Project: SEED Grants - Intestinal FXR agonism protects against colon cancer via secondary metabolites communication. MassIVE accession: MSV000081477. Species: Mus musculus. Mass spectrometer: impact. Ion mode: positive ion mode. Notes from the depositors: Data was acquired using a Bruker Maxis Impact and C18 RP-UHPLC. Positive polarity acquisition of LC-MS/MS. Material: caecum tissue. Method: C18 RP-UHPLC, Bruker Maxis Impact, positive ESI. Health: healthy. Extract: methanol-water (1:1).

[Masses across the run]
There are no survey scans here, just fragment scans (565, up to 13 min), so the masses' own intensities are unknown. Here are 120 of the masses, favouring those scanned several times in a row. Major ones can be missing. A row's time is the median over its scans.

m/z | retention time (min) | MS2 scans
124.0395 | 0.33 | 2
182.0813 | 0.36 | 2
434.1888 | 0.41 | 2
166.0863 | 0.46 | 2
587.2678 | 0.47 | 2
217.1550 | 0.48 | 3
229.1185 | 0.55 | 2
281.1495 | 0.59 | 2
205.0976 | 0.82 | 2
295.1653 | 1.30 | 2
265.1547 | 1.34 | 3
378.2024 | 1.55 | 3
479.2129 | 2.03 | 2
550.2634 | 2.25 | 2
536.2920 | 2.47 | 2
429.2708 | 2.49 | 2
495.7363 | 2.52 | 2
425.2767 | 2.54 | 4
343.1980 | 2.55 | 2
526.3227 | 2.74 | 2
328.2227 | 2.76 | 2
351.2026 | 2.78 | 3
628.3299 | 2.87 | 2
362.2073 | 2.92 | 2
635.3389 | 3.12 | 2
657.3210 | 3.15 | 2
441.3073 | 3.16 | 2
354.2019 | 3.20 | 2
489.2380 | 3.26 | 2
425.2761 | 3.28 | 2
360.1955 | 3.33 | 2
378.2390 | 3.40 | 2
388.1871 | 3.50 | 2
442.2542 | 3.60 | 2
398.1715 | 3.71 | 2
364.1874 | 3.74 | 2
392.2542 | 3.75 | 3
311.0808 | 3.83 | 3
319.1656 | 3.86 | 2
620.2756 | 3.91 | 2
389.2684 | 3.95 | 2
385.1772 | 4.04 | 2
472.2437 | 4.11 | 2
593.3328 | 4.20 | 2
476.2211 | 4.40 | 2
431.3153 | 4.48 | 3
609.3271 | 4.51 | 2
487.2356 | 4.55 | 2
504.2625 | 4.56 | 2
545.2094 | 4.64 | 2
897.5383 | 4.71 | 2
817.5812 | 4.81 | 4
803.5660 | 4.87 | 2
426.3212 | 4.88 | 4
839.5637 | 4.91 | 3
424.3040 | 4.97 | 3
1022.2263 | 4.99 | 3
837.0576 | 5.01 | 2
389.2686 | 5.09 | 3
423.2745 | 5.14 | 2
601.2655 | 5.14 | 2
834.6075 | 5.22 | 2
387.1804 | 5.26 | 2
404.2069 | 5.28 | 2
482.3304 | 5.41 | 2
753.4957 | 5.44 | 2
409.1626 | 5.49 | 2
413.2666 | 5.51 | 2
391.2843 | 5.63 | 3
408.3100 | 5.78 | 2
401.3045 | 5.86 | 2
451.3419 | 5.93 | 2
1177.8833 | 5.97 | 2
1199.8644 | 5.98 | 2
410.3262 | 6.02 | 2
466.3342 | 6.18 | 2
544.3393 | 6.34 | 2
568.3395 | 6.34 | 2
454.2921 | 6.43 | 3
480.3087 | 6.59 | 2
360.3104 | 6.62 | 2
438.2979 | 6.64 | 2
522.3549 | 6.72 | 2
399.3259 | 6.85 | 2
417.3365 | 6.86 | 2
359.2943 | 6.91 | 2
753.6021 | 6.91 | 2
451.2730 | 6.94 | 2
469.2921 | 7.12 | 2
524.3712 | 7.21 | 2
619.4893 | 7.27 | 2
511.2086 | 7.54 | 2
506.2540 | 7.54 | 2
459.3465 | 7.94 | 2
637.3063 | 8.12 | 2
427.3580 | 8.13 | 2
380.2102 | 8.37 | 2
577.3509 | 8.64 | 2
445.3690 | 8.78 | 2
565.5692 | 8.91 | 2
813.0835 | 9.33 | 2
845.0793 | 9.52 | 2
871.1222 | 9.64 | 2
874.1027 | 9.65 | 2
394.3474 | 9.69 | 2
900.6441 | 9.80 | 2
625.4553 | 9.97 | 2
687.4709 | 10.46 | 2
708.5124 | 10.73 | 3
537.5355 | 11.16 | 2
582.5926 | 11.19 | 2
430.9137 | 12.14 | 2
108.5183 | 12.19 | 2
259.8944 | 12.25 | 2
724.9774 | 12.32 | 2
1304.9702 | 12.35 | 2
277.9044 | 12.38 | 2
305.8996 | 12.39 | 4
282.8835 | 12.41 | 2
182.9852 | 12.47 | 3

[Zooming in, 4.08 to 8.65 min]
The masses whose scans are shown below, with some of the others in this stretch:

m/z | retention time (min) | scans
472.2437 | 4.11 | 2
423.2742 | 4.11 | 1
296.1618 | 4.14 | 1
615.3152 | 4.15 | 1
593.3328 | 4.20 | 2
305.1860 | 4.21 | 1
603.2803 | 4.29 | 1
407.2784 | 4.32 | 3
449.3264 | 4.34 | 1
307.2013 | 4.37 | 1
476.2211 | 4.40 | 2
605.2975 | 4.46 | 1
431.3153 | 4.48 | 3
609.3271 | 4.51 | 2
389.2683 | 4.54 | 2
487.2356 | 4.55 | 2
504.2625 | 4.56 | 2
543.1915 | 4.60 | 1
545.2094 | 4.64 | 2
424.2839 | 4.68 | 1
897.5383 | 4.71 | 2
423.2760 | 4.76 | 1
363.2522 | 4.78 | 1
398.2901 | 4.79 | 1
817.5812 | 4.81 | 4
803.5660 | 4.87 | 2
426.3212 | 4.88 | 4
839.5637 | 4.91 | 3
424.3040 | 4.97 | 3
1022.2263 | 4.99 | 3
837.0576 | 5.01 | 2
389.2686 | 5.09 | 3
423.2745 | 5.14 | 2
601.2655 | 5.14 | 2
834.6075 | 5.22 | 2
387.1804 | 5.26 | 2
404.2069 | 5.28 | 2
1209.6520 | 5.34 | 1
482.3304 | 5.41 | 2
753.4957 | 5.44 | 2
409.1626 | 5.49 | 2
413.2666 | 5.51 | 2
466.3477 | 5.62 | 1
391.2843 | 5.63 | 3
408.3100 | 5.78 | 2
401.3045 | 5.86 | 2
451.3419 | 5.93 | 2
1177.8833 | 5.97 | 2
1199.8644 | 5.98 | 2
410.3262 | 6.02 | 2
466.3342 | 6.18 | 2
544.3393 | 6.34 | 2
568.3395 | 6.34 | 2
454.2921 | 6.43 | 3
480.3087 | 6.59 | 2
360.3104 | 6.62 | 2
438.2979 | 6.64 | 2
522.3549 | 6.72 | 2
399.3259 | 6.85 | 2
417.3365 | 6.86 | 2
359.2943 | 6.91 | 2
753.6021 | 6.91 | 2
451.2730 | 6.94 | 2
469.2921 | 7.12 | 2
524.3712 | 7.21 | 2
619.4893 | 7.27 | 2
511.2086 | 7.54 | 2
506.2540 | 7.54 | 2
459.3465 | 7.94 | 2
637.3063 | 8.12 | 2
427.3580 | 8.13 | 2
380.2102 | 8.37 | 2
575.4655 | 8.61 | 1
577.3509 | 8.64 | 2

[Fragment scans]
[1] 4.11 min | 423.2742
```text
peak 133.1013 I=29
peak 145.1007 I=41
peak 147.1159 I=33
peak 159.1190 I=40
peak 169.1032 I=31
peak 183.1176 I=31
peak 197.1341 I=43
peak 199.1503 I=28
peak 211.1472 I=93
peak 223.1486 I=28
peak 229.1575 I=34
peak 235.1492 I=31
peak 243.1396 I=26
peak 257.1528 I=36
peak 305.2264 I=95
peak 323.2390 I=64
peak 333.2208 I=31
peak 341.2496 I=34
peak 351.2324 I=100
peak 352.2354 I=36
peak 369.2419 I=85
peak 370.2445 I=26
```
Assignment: Ion C24H39O6+, likely [M+H]+ of C24H38O6; structure open.

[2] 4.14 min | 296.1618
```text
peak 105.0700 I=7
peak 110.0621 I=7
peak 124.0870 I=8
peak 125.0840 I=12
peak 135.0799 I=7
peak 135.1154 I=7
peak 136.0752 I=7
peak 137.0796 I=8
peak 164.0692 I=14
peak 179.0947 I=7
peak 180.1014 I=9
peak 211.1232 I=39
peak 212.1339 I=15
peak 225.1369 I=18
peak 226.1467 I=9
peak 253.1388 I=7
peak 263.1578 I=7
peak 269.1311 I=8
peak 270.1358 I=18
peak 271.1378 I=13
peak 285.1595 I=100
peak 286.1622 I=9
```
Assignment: Low-mass fragments fit 124.0870 C6H10N3+, 105.0700 C8H9+.

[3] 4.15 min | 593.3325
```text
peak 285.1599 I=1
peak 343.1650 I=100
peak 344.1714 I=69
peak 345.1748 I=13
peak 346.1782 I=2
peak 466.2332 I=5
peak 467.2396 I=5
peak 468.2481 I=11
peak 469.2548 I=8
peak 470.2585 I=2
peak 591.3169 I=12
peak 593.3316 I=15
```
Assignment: Ion C33H45N4O6+, likely [M+H]+ of C33H44N4O6; structure open. Class: Tetrapyrroles and derivatives.
Fragment ions: 343.1650 = C19H23N2O4+ | 466.2332 = C26H32N3O5+ | 468.2481 = C26H34N3O5+ | 593.3316 = C33H45N4O6+ (precursor)
Candidates for C33H44N4O6 [M+H]+, with the chance of each: CCC1=C(C)C(=O)NC1CC1=NC(=Cc2[nH]c(CC3NC(=O)C(CC)C3C)c(C)c2CCC(=O)O)C(CCC(=O)O)=C1C (in silico) 0.12 | CCC=C(C)C(Cc1[nH]c(C=C2N=C(CC3NC(=O)C(C)=C3CC)C(C)=C2CCC(=O)O)c(CCC(=O)O)c1C)NC=O 0.04 | other 0.84

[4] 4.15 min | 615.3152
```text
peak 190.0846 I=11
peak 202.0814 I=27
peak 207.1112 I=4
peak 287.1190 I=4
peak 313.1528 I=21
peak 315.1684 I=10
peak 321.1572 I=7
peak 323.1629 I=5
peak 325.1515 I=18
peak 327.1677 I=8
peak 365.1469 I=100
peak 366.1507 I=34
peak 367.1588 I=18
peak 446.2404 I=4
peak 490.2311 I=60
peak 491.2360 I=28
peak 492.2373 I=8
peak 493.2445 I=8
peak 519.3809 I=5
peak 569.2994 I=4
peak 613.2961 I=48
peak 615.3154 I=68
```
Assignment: Appears at about the same time as scan 3, and together they fit one molecule, C33H44N4O6, as [M+H]+ there and [M+Na]+ here. Tentatively Urobilinogen, CCC1=C(C)C(Cc2[nH]c(Cc3[nH]c(CC4NC(=O)C(C)=C4CC)c(C)c3CCC(=O)O)c(CCC(=O)O)c2C)NC1=O (C33H44N4O6, [M+Na]+). Class: Tetrapyrroles and derivatives.
Fragment ions: 190.0846 = C9H13NNaO2+ | 207.1112 = C9H16N2NaO2+ | 313.1528 = C16H22N2NaO3+ | 315.1684 = C16H24N2NaO3+ | 367.1588 = C14H24N4NaO6+ | 446.2404 = C25H33N3NaO3+ | 490.2311 = C26H33N3NaO5+ | 615.3154 = C33H44N4NaO6+ (precursor)
Candidates for C33H44N4O6 [M+Na]+, with the chance of each: Urobilinogen, CCC1=C(C)C(Cc2[nH]c(Cc3[nH]c(CC4NC(=O)C(C)=C4CC)c(C)c3CCC(=O)O)c(CCC(=O)O)c2C)NC1=O 0.60 | CCC1=C(C)C(Cc2[nH]c(Cc3[nH]c(CC4NC(=O)C(CC)=C4C)c(C)c3CCC(=O)O)c(CCC(=O)O)c2C)NC1=O 0.05 | other 0.35

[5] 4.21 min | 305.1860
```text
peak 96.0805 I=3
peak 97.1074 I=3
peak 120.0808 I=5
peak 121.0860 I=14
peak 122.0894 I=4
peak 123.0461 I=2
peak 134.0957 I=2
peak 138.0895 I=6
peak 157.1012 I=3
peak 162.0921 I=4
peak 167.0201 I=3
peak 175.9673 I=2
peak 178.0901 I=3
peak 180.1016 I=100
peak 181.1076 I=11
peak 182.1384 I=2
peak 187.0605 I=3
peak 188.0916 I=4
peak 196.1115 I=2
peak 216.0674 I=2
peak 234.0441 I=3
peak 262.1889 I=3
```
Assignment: Ion C17H25N2O3+, likely [M+H]+ of C17H24N2O3; structure open. A better scan would help confirm this.
Fragment ions: 120.0808 = C8H10N+ | 121.0860 = C5H13O3+ | 162.0921 = C10H12NO+ | 180.1016 = C10H14NO2+

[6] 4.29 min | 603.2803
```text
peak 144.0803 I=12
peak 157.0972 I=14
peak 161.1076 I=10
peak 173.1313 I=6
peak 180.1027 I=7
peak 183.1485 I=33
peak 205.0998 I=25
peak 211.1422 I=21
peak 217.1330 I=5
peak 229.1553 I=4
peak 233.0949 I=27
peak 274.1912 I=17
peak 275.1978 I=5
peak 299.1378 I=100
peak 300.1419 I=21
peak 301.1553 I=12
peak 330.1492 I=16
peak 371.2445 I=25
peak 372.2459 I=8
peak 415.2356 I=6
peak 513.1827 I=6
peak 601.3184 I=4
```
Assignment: Low-mass fragments fit 161.1076 C10H13N2+, 157.0972 C7H13N2O2+, 144.0803 C10H10N+.

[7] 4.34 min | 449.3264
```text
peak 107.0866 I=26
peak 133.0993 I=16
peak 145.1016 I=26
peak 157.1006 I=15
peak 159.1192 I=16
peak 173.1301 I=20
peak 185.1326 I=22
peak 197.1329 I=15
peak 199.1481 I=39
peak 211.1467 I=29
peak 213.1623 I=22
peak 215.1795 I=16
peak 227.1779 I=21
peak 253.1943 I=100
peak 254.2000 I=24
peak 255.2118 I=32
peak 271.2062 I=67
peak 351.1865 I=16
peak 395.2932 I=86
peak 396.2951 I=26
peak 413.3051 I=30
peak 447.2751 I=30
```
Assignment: Best ion formula, uncertain: C27H45O5+. A better scan would help confirm this.
Fragment ions: 145.1016 = C11H13+ | 157.1006 = C12H13+ | 185.1326 = C14H17+ | 197.1329 = C15H17+ | 199.1481 = C15H19+ | 215.1795 = C16H23+ | 255.2118 = C19H27+ | 271.2062 = C19H27O+ | 395.2932 = C27H39O2+ (loss of 3 H2O) | 413.3051 = C27H41O3+ (loss of 2 H2O)

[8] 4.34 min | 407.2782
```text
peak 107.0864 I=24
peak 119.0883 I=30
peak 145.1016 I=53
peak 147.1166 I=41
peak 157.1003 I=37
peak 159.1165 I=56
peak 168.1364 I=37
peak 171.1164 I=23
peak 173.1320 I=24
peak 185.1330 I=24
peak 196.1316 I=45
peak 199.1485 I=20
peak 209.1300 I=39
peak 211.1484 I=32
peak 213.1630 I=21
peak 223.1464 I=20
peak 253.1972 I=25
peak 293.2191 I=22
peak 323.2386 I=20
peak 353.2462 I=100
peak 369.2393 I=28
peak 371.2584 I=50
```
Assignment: Ion formula C24H39O5+; adduct and structure open.

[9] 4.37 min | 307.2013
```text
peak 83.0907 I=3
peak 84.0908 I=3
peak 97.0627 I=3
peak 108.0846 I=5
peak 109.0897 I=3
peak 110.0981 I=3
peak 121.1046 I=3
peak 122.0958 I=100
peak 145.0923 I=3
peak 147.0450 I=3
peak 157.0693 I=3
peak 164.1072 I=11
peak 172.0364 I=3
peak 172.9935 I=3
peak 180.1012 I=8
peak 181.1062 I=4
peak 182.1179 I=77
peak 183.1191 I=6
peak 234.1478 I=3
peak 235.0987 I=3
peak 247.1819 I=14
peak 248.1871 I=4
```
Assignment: Best ion formula, uncertain: C17H27N2O3+. A better scan would help confirm this.
Fragment ions: 122.0958 = C8H12N+ | 164.1072 = C10H14NO+ | 180.1012 = C10H14NO2+ | 182.1179 = C10H16NO2+

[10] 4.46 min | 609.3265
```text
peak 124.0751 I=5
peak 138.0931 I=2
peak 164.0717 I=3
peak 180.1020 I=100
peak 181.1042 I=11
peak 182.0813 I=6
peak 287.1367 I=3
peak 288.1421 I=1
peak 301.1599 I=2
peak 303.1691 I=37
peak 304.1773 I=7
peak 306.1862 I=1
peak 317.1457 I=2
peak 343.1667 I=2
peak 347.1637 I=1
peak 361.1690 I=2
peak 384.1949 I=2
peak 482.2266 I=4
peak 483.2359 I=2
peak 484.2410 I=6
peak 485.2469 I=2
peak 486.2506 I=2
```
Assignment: Ion C33H45N4O7+, likely [M+H]+ of C33H44N4O7; structure open. Class: Tetrapyrroles and derivatives.
Fragment ions: 124.0751 = C7H10NO+ | 180.1020 = C10H14NO2+ | 182.0813 = C9H12NO3+ | 303.1691 = C17H23N2O3+

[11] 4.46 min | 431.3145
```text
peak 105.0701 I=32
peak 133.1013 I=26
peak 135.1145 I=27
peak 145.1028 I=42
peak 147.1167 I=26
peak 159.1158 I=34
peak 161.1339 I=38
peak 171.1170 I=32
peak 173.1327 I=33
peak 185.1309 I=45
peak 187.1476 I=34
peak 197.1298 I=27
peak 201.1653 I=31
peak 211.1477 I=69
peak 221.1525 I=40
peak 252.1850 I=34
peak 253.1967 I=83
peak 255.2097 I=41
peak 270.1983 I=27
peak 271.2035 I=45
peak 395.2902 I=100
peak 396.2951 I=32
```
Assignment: Best ion formula, uncertain: C27H43O4+. This ion alone may not settle the call.

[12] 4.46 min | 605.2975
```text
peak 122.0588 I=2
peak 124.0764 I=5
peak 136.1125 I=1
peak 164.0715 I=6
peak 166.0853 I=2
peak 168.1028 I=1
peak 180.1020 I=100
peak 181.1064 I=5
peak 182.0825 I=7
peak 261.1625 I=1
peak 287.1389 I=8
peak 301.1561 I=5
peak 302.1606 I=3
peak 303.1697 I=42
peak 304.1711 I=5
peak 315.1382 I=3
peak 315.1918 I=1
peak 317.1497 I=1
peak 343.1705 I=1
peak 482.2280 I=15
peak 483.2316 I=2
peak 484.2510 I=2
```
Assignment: Ion C33H41N4O7+, likely [M+H]+ of C33H40N4O7; structure open. Class: Tetrapyrroles and derivatives.
Fragment ions: 124.0764 = C7H10NO+ | 164.0715 = C9H10NO2+ | 180.1020 = C10H14NO2+ | 287.1389 = C16H19N2O3+ | 301.1561 = C17H21N2O3+ | 303.1697 = C17H23N2O3+ | 482.2280 = C26H32N3O6+

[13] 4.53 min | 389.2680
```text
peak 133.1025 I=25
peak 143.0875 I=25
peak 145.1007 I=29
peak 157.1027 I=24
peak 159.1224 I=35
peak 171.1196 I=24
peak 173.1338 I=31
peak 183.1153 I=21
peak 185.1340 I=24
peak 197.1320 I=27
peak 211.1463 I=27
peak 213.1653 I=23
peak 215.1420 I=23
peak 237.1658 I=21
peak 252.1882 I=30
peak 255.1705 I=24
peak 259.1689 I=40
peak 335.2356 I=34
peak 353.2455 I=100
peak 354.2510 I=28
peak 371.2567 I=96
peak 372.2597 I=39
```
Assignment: Ion C24H37O4+, likely [M+H]+ of C24H36O4; structure open.

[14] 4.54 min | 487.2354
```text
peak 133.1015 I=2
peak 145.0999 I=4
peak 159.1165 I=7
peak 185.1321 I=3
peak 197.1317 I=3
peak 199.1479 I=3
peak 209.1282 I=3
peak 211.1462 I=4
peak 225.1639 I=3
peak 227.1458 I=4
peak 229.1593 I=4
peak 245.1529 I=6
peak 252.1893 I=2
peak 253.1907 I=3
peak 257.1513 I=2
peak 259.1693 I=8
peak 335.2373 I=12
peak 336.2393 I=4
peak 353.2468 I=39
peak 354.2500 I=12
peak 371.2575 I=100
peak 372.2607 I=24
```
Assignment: Ion C24H39O8S+, likely [M+H]+ of C24H38O8S; structure open. Some main peaks are unassigned, so the spectrum may be mixed.

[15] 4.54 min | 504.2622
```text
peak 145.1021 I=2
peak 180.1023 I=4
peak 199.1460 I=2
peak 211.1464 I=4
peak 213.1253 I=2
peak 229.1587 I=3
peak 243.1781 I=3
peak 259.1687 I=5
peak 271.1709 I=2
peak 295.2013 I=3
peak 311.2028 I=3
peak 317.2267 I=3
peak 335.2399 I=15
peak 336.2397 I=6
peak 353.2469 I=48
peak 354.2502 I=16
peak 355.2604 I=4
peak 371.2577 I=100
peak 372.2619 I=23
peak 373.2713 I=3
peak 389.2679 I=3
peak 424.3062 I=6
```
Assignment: Appears at about the same time as scan 14, and the two masses fit one molecule, C24H38O8S, as [M+H]+ there and [M+NH4]+ here. The ion is then C24H42NO8S+.

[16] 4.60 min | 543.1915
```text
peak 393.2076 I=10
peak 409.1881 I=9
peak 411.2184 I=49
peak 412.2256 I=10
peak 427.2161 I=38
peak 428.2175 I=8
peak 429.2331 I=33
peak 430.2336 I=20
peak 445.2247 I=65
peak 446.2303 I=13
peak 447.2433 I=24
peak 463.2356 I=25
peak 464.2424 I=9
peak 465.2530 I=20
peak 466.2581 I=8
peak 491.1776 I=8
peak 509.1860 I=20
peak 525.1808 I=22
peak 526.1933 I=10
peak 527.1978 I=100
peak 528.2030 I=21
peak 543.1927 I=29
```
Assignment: Precursor loses H2O to 525.1808, SO3 to 463.2356.

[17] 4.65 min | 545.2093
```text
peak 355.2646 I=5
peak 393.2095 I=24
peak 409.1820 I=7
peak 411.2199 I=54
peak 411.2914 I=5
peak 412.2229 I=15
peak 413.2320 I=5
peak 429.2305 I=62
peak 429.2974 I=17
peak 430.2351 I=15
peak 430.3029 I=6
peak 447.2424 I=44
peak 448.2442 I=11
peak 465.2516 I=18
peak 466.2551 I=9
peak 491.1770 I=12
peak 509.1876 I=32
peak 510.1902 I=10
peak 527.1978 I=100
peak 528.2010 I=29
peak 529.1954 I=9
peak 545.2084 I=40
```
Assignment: Precursor loses H2O to 527.1978, 2 H2O to 509.1876, 3 H2O to 491.1770, SO3 to 465.2516. Ranked ion formulas (unconfirmed): C23H37N4O7S2+, score 0.13.

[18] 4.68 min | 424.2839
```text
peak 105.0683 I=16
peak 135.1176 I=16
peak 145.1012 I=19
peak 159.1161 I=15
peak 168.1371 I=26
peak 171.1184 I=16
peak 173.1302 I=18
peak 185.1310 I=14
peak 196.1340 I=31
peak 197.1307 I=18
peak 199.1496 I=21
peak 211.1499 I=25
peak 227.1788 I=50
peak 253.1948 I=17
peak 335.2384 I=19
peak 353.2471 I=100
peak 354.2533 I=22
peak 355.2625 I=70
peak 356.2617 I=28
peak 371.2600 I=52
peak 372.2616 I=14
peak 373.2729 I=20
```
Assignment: Best ion formula, uncertain: C27H38NO3+.
Fragment ions: 135.1176 = C10H15+ | 145.1012 = C11H13+ | 159.1161 = C12H15+ | 196.1340 = C11H18NO2+ | 227.1788 = C17H23+ | 253.1948 = C19H25+ | 335.2384 = C24H31O+ (loss of C3H7NO2) | 353.2471 = C24H33O2+ (loss of C3H5NO) | 355.2625 = C24H35O2+ (loss of C3H3NO) | 371.2600 = C27H33N+•
Candidates for C27H37NO3 [M+H]+, with the chance of each: CCCC=CCC1CC=CC=C(C)C=CC=CC(O)C(O)C=C(C)C=CC=CC(=O)N1 0.10 | other 0.90

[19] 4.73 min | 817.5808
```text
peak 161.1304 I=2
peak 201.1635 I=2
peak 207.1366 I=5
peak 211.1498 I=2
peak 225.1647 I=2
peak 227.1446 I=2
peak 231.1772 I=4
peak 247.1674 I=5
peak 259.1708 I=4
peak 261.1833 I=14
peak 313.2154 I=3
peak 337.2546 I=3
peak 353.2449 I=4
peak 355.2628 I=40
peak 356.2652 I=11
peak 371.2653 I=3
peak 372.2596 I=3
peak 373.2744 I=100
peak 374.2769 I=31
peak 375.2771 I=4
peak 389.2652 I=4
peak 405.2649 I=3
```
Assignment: Best ion formula, uncertain: C48H81O10+. A better scan would help confirm this.
Fragment ions: 355.2628 = C24H35O2+ | 373.2744 = C24H37O3+

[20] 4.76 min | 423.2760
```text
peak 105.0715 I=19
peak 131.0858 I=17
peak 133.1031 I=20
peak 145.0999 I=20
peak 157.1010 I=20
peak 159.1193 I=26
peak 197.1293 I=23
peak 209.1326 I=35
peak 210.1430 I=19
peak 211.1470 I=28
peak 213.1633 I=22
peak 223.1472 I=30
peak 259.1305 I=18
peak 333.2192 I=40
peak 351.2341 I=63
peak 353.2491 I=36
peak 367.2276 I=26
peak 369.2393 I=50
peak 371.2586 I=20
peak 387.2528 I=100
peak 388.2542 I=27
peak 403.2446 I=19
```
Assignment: Low-mass fragments fit 157.1010 C12H13+, 131.0858 C10H11+.

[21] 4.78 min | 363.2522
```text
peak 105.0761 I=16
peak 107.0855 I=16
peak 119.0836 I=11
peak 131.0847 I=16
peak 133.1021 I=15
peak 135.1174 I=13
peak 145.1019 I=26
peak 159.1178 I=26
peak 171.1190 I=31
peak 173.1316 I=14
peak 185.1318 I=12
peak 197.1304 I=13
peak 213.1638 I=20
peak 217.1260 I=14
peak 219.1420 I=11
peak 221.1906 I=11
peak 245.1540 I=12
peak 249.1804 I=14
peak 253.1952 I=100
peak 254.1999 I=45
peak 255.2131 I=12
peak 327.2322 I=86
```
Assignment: Ion C22H35O4+, likely [M+H]+ of C22H34O4; structure open.
Fragment ions: 107.0855 = C8H11+ | 131.0847 = C10H11+ | 133.1021 = C10H13+ | 135.1174 = C10H15+ | 145.1019 = C11H13+ | 159.1178 = C12H15+ | 173.1316 = C13H17+ | 185.1318 = C14H17+ | 213.1638 = C16H21+ | 221.1906 = C15H25O+ | 245.1540 = C16H21O2+ | 253.1952 = C19H25+ | 327.2322 = C22H31O2+ (loss of 2 H2O)

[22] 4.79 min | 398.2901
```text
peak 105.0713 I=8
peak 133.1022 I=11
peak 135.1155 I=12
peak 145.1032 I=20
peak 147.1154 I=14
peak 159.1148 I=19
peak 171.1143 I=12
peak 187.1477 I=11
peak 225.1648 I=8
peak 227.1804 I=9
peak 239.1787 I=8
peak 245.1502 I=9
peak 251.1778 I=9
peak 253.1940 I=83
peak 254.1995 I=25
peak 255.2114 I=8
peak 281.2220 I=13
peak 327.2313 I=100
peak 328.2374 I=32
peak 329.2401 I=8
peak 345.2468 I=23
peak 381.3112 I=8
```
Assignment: Ion C22H40NO5+, likely [M+NH4]+ of C22H36O5; structure open. A better scan would help confirm this.
Fragment ions: 187.1477 = C14H19+ | 253.1940 = C19H25+ | 255.2114 = C19H27+ | 327.2313 = C22H31O2+

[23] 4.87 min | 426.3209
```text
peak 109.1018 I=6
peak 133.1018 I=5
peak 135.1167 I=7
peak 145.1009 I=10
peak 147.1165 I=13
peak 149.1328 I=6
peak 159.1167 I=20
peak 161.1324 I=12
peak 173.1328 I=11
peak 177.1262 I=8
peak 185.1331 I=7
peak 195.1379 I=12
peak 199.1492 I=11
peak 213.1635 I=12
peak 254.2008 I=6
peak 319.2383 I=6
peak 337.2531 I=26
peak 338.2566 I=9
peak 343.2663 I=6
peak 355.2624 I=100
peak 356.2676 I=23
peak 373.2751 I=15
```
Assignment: Level 3: C24H40O5 | [M+NH4]+ | cholic acid or isomer | CC(CCC(=O)O)C1CCC2C3C(O)CC4CC(O)CCC4(C)C3CC(O)C12C. Compound class: Lipids and lipid-like molecules > Steroids and steroid derivatives.
Fragment ions: 109.1018 = C8H13+ | 133.1018 = C10H13+ | 135.1167 = C10H15+ | 145.1009 = C11H13+ | 147.1165 = C11H15+ | 149.1328 = C11H17+ | 159.1167 = C12H15+ | 161.1324 = C12H17+ | 173.1328 = C13H17+ | 185.1331 = C14H17+ | 213.1635 = C16H21+ | 337.2531 = C24H33O+ | 355.2624 = C24H35O2+ | 373.2751 = C24H37O3+ (loss of 2 H2O + NH3)

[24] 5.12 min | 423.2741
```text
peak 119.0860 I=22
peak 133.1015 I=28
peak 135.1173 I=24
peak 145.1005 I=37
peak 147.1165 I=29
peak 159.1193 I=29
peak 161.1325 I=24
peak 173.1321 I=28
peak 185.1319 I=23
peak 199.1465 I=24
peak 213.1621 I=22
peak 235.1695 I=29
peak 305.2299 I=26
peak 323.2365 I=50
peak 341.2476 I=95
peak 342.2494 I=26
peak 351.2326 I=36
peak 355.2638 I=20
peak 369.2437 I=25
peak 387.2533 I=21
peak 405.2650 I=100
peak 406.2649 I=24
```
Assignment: Ion C24H39O6+, likely [M+H]+ of C24H38O6; structure open.
Fragment ions: 119.0860 = C9H11+ | 133.1015 = C10H13+ | 135.1173 = C10H15+ | 145.1005 = C11H13+ | 147.1165 = C11H15+ | 161.1325 = C12H17+ | 173.1321 = C13H17+ | 185.1319 = C14H17+ | 235.1695 = C15H23O2+ | 323.2365 = C23H31O+ | 341.2476 = C23H33O2+ | 351.2326 = C24H31O2+ | 369.2437 = C24H33O3+ (loss of 3 H2O) | 387.2533 = C24H35O4+ (loss of 2 H2O) | 405.2650 = C24H37O5+ (loss of H2O)

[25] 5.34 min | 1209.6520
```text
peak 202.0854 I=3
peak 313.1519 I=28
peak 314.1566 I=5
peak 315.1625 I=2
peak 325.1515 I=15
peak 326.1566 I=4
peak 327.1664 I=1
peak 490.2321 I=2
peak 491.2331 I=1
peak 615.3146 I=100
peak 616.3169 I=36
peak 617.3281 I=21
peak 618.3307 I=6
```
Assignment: Best ion formula, uncertain: C66H88N8NaO12+. The selected precursor is its M+2 isotope peak.

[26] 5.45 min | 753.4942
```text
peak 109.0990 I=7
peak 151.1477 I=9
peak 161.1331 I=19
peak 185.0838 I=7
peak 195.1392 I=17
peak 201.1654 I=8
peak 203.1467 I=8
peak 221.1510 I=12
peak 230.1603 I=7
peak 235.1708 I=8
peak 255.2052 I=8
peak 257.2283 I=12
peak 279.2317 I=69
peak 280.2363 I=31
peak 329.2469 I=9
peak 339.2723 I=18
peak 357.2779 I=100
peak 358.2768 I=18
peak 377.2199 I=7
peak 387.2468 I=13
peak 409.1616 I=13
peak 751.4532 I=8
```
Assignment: Low-mass fragments fit 161.1331 C12H17+, 151.1477 C11H19+.

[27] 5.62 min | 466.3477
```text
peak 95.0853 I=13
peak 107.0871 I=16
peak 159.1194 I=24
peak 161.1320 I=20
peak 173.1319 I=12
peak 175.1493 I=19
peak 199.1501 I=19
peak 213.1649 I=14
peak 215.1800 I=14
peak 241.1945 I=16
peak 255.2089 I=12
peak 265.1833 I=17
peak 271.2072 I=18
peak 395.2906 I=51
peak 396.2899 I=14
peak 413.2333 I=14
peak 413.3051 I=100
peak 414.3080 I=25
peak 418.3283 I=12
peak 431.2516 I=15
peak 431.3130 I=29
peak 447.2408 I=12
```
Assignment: Low-mass fragments fit 173.1319 C13H17+, 161.1320 C12H17+, 95.0853 C7H11+.

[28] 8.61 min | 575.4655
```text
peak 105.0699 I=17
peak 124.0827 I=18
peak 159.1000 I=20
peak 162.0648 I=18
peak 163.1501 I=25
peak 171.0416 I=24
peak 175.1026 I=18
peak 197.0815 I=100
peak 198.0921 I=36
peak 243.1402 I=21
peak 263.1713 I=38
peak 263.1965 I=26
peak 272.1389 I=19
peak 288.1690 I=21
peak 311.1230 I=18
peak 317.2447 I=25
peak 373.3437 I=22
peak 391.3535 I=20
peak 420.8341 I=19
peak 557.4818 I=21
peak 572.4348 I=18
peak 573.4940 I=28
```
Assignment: Low-mass fragments fit 105.0699 C8H9+.

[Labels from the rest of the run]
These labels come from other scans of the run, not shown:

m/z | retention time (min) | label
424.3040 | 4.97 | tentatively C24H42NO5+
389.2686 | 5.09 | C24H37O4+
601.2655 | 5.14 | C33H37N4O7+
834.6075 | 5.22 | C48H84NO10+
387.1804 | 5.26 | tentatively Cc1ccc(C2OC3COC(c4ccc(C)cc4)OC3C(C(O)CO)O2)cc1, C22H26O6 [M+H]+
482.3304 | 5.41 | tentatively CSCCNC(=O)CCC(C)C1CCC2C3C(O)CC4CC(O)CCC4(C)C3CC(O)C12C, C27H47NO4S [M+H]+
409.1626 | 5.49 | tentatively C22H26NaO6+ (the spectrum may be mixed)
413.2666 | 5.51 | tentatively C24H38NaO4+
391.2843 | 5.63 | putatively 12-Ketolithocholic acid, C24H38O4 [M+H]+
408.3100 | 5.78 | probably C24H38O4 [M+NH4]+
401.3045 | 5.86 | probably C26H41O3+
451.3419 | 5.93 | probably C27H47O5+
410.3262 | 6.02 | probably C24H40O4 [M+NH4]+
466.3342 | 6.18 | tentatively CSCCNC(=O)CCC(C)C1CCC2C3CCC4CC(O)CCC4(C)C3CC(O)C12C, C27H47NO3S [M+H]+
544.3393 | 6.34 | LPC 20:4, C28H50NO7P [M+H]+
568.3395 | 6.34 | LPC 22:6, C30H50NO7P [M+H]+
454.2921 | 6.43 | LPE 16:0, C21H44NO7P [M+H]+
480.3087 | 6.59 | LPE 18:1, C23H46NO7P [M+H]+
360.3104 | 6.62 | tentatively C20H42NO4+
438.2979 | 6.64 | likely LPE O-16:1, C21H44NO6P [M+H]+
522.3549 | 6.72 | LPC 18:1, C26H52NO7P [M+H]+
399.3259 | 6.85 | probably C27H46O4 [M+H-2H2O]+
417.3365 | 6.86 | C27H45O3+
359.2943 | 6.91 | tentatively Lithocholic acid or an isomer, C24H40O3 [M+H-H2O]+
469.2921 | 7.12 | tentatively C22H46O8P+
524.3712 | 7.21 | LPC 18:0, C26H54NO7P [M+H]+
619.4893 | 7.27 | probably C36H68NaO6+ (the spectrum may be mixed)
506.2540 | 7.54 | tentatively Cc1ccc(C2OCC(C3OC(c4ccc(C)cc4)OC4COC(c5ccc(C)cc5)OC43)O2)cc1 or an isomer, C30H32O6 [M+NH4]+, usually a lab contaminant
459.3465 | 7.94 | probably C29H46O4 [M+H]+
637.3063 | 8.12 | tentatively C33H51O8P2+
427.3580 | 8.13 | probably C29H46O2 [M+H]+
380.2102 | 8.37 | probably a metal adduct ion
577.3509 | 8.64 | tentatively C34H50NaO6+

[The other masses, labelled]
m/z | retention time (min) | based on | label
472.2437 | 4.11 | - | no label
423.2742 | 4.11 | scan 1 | probably C24H38O6 [M+H]+
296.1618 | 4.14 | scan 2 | no label
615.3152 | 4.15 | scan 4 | tentatively Urobilinogen, C33H44N4O6 [M+Na]+
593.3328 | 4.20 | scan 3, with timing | probably [M+H]+ of the molecule that gives 615.3152 (tentatively Urobilinogen)
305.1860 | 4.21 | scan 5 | probably C17H24N2O3 [M+H]+
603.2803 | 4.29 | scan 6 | no label
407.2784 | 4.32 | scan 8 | probably C24H39O5+
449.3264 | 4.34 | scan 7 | tentatively C27H45O5+
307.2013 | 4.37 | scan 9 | tentatively C17H27N2O3+
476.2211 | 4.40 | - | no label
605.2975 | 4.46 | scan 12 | probably C33H40N4O7 [M+H]+
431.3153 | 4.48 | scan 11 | tentatively C27H43O4+
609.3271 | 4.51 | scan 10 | probably C33H44N4O7 [M+H]+
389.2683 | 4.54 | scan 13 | probably C24H36O4 [M+H]+
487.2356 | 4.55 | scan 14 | probably C24H38O8S [M+H]+ (the spectrum may be mixed)
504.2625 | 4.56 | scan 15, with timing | probably [M+NH4]+ of the molecule that gives 487.2356 (C24H38O8S)
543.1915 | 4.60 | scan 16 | no label
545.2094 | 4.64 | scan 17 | no label
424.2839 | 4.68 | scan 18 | tentatively C27H38NO3+
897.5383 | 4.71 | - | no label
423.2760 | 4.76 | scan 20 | no label
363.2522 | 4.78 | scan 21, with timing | probably [M+H-H2O]+ of the molecule that gives 398.2901 (C22H36O5)
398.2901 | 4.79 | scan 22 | probably C22H36O5 [M+NH4]+
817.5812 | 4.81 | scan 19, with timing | probably [2M+H]+ of the molecule that gives 426.3212 (tentatively cholic acid or an isomer)
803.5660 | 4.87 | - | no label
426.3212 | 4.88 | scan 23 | tentatively cholic acid or an isomer, C24H40O5 [M+NH4]+
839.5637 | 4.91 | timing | probably [2M+Na]+ of the molecule that gives 426.3212 (tentatively cholic acid or an isomer)
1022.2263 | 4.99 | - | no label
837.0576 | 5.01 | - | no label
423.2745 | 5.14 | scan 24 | probably C24H38O6 [M+H]+
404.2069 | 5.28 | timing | probably [M+NH4]+ of the molecule that gives 387.1804 (C22H26O6)
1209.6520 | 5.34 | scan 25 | perhaps an isotope peak of C66H88N8NaO12+
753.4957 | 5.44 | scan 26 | no label
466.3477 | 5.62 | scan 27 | no label
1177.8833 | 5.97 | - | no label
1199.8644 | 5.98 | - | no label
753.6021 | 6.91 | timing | probably [2M+H]+ of the molecule that gives 359.2943 (tentatively Lithocholic acid or an isomer)
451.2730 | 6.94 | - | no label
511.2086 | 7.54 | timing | probably [M+Na]+ of the molecule that gives 506.2540 (C30H32O6), usually a lab contaminant
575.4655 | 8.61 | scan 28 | no label

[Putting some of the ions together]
- At 4.15 min, 2 masses probably come from one molecule, tentatively Urobilinogen (C33H44N4O6): 615.3152 [M+Na]+ and 593.3328 [M+H]+.
- At 4.55 min, 2 masses probably come from one molecule, C24H38O8S: 487.2356 [M+H]+ and 504.2625 [M+NH4]+.
- At 4.79 min, 2 masses probably come from one molecule, C22H36O5: 398.2901 [M+NH4]+ and 363.2522 [M+H-H2O]+.
- At 4.88 min, 3 masses probably come from one molecule, tentatively cholic acid or an isomer (C24H40O5): 426.3212 [M+NH4]+, 817.5812 [2M+H]+ and 839.5637 [2M+Na]+.
- At 5.26 min, 2 masses probably come from one molecule, tentatively Cc1ccc(C2OC3COC(c4ccc(C)cc4)OC3C(C(O)CO)O2)cc1 (C22H26O6): 387.1804 [M+H]+ and 404.2069 [M+NH4]+.
- At 6.91 min, 2 masses probably come from one molecule, tentatively Lithocholic acid or an isomer (C24H40O3): 359.2943 [M+H-H2O]+ and 753.6021 [2M+H]+.
- At 7.54 min, 2 masses probably come from one molecule, tentatively Cc1ccc(C2OCC(C3OC(c4ccc(C)cc4)OC4COC(c5ccc(C)cc5)OC43)O2)cc1 or an isomer (C30H32O6), usually a lab contaminant: 506.2540 [M+NH4]+ and 511.2086 [M+Na]+.